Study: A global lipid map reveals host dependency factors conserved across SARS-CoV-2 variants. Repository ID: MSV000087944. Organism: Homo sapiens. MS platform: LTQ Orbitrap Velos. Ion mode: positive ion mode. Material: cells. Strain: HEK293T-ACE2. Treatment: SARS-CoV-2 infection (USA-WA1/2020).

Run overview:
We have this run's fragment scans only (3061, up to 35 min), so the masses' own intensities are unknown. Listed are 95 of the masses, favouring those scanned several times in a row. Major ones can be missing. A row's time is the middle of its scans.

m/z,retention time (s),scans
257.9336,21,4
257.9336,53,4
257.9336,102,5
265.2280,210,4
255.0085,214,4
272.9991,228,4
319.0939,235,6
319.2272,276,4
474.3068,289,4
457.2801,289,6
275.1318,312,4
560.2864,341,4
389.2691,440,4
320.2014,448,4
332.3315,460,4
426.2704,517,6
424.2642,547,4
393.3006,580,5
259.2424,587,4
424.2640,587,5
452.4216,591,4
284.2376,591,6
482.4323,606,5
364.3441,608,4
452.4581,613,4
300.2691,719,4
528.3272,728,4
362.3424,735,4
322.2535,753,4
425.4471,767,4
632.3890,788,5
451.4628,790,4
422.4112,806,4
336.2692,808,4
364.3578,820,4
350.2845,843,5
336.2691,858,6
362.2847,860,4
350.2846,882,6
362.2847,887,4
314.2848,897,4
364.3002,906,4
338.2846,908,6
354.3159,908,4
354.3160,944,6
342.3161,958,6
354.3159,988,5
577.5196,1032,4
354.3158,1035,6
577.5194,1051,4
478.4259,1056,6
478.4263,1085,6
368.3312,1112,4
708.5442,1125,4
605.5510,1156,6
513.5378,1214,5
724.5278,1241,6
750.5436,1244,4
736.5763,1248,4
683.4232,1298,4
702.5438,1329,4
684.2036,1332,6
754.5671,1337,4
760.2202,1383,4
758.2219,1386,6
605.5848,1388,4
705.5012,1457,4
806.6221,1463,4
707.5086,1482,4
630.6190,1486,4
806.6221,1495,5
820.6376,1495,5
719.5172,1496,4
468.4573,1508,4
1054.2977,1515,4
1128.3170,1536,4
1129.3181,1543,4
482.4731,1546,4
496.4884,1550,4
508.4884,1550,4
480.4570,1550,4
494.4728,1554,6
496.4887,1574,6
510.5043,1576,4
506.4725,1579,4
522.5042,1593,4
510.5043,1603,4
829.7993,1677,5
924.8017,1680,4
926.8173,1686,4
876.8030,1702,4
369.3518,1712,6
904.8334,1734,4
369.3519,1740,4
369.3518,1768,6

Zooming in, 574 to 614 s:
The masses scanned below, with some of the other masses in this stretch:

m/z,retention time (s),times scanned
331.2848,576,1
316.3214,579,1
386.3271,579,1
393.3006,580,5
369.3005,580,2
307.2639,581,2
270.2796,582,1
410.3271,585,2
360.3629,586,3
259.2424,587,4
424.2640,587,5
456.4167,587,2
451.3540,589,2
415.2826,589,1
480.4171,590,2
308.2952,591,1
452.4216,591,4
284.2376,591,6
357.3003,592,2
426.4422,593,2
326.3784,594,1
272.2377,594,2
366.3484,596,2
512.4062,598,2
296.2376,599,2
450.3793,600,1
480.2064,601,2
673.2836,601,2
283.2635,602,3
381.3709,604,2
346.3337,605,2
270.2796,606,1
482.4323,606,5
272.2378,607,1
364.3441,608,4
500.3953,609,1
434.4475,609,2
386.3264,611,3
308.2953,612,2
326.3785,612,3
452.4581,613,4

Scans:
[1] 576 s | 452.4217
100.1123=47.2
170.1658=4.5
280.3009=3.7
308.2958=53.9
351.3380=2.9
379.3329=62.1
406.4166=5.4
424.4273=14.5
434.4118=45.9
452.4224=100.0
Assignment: The ion is C27H54N3O2+.
Assigned peaks: 100.1123 C6H14N+; 170.1658 C9H20N3+; 280.3009 C19H38N+; 308.2958 C20H38NO+; 351.3380 C22H43N2O+; 379.3329 C23H43N2O2+ (loss of C4H11N); 406.4166 C26H52N3+ (loss of CH2O2); 424.4273 C26H54N3O+ (loss of CO); 434.4118 C27H52N3O+ (loss of H2O); 452.4224 C27H54N3O2+ (precursor)

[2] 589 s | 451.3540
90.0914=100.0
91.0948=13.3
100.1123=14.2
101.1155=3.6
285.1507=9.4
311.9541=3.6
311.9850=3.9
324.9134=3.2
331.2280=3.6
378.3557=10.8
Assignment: Tentative composition C26H47N2O4+.
Assigned peaks: 90.0914 C4H12NO+; 100.1123 C6H14N+

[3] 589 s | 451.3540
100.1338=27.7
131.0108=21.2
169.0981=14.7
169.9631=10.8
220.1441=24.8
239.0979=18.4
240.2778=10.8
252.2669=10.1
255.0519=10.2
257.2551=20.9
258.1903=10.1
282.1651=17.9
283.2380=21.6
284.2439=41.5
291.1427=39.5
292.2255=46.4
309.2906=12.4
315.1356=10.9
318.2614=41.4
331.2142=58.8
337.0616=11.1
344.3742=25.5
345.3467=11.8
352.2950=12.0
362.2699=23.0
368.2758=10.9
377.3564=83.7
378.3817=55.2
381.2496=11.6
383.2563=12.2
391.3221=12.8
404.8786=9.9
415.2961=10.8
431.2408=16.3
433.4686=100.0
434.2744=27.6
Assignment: Tentative composition C26H47N2O4+. A better scan would help confirm this. Much of the strong signal is not assigned to this ion.

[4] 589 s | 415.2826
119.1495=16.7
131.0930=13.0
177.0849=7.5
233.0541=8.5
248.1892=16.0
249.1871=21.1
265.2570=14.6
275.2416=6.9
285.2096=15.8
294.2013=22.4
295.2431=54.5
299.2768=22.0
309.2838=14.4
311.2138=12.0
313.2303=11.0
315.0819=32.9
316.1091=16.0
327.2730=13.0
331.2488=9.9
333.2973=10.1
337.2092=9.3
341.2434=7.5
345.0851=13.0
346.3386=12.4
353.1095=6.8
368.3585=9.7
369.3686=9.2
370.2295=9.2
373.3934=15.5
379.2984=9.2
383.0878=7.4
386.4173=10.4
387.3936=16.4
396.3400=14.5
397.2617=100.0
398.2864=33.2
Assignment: Tentative composition C24H40NaO4+. This ion alone may not settle the call. Much of the strong signal is not assigned to this ion.

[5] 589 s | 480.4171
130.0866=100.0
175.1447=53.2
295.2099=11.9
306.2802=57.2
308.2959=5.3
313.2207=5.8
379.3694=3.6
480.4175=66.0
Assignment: Candidate ion formulas, none certain: C28H54N3O3+, score 0.59. If right, neutral C28H53N3O3, [M+H]+. Under C28H54N3O3+: assigned ions: 308.2959 C20H38NO+, 306.2802 C20H36NO+, 175.1447 C8H19N2O2+, 130.0866 C6H12NO2+. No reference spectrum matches.

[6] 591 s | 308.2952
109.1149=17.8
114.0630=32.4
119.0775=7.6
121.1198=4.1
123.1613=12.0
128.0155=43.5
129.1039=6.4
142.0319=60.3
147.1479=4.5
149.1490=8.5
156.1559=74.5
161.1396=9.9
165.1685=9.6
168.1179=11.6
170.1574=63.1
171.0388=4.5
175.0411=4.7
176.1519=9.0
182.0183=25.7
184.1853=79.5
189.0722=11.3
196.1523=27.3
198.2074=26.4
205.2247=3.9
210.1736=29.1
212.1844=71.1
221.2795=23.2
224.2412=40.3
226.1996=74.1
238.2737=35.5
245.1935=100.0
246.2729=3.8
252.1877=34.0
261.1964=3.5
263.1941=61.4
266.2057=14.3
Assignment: Tentative composition C20H38NO+. A better scan would help confirm this. Much of the strong signal is not assigned to this ion.

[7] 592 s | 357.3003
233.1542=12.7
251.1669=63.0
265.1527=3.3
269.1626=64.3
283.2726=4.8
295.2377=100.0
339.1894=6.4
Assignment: The ion is C21H41O4+. A better scan would help confirm this. Much of the strong signal is not assigned to this ion.

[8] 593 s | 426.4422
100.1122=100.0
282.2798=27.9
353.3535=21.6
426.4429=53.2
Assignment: Ion C26H56N3O+, likely [M+H]+ of C26H55N3O; structure open. Likely class: Fatty Acyls.
Assigned peaks: 100.1122 C6H14N+; 282.2798 C18H36NO+; 353.3535 C22H45N2O+ (loss of C4H11N); 426.4429 C26H56N3O+ (precursor)
Candidates for C26H55N3O [M+H]+, with the chance of each: 13% CCCCCCCCCCCCCCCC(=O)NCCN(CC)CCN(CC)CC (in silico); 87% none of these

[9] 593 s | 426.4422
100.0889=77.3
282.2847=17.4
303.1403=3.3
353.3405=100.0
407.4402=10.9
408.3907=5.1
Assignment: The ion is C26H56N3O+. A better scan would help confirm this.

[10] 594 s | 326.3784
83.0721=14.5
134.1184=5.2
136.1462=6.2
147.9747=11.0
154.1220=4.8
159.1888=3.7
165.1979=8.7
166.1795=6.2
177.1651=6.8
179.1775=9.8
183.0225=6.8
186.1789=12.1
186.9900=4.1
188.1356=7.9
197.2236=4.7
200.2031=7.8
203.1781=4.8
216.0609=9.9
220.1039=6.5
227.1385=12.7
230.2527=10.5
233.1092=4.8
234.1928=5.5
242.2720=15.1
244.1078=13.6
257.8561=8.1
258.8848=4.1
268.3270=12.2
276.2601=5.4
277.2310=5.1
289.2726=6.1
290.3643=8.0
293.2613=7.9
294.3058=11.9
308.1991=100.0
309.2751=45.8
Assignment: Tentative composition C22H48N+. Much of the strong signal is not assigned to this ion.

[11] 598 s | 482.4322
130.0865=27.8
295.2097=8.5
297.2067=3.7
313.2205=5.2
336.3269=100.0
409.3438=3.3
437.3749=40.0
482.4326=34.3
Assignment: Mass differences fit C2H7N to 437.3749. Fragments with one fitting formula: 130.0865 C6H12NO2+. Candidate ion formulas, none certain: C28H56N3O3+, score 0.18. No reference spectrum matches.

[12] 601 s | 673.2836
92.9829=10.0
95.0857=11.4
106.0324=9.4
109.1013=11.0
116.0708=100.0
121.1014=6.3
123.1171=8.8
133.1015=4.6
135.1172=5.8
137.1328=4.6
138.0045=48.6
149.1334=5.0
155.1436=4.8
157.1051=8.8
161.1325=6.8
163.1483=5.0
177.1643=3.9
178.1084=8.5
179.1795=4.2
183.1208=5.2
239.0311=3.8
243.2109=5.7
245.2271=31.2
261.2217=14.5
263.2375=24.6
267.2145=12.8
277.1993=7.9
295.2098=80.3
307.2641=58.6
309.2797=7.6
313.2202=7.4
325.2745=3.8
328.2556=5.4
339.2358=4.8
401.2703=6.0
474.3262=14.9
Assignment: Fragments with one fitting formula: 161.1325 C12H17+, 149.1334 C11H17+, 135.1172 C10H15+, 123.1171 C9H15+, 121.1014 C9H13+, 116.0708 C5H10NO2+, 109.1013 C8H13+, 95.0857 C7H11+. No confident formula. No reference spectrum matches.

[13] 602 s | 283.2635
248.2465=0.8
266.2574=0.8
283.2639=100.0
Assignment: Tentative composition C18H35O2+. A better scan would help confirm this.

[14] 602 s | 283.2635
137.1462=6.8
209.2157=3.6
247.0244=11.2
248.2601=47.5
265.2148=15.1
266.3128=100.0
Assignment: Tentative composition C18H35O2+. A better scan would help confirm this. Much of the strong signal is not assigned to this ion.

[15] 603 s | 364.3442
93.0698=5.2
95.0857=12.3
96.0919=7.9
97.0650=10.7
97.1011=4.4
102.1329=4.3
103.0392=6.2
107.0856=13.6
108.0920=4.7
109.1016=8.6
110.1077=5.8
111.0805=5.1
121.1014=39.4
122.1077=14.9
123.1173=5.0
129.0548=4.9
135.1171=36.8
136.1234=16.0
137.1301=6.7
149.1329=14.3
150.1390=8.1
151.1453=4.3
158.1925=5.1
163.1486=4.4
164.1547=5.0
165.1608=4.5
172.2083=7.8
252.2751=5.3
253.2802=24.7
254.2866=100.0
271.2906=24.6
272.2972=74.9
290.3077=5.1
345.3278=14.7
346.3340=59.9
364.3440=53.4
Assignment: Mass differences fit H2O to 346.3340. Fragments with one fitting formula: 149.1329 C11H17+, 135.1171 C10H15+, 121.1014 C9H13+, 111.0805 C7H11O+, 109.1016 C8H13+, 107.0856 C8H11+, 103.0392 C4H7O3+, 97.0650 C6H9O+, 95.0857 C7H11+, 93.0698 C7H9+. No confident formula. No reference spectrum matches.

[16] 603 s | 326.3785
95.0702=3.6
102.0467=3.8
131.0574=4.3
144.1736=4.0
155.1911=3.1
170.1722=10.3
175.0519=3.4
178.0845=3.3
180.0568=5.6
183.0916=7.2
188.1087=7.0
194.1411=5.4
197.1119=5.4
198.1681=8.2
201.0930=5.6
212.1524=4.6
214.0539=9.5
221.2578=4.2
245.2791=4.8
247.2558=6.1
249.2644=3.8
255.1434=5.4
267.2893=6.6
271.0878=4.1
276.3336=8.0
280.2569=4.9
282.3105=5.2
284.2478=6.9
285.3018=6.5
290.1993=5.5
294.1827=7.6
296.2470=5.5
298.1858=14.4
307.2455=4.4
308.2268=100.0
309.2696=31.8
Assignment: Tentative composition C22H48N+.

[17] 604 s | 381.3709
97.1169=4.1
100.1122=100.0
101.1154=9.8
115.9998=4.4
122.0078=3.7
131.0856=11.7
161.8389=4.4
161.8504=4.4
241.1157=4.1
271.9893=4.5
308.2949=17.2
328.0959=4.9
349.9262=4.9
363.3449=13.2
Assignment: Fragments with one fitting formula: 131.0856 C10H11+, 100.1122 C6H14N+. No confident formula. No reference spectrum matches.

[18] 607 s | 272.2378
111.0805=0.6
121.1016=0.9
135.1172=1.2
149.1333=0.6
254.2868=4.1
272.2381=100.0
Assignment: Fragments with one fitting formula: 149.1333 C11H17+, 135.1172 C10H15+, 121.1016 C9H13+. No confident formula. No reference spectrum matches.

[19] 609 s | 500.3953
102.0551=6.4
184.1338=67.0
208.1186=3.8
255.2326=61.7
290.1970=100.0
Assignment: Tentative composition C28H54NO6+.
Assigned peaks: 102.0551 C4H8NO2+; 184.1338 C10H18NO2+; 255.2326 C16H31O2+; 290.1970 C14H28NO5+

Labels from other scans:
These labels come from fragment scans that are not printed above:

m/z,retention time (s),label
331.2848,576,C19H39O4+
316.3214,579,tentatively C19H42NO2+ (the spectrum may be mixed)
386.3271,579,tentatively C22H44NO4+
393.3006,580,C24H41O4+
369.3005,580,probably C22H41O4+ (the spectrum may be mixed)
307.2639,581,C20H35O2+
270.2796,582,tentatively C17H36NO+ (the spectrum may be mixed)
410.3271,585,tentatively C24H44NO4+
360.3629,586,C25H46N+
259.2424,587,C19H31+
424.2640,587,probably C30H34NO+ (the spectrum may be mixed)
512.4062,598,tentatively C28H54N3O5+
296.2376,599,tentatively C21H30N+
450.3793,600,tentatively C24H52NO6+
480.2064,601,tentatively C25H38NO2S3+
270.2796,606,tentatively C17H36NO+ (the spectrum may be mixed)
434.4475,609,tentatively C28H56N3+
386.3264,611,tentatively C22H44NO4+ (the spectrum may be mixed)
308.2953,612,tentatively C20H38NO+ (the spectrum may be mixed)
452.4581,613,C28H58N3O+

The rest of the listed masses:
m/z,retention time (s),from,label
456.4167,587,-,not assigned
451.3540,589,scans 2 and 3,tentatively C26H47N2O4+
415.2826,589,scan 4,tentatively C24H40NaO4+ (the spectrum may be mixed)
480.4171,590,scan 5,not assigned
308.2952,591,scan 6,tentatively C20H38NO+ (the spectrum may be mixed)
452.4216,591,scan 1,C27H54N3O2+
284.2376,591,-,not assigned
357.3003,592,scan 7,probably C21H41O4+ (the spectrum may be mixed)
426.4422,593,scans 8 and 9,probably C26H55N3O [M+H]+
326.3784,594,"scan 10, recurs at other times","tentatively C22H48N+ (the spectrum may be mixed) (perhaps background, or a peak's tail)"
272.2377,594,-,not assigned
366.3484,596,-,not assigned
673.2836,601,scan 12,not assigned
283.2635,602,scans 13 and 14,tentatively C18H35O2+
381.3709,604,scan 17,not assigned
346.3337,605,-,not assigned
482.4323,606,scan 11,not assigned
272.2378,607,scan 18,not assigned
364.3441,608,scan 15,not assigned
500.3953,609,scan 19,tentatively C28H54NO6+
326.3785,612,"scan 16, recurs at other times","tentatively C22H48N+ (perhaps background, or a peak's tail)"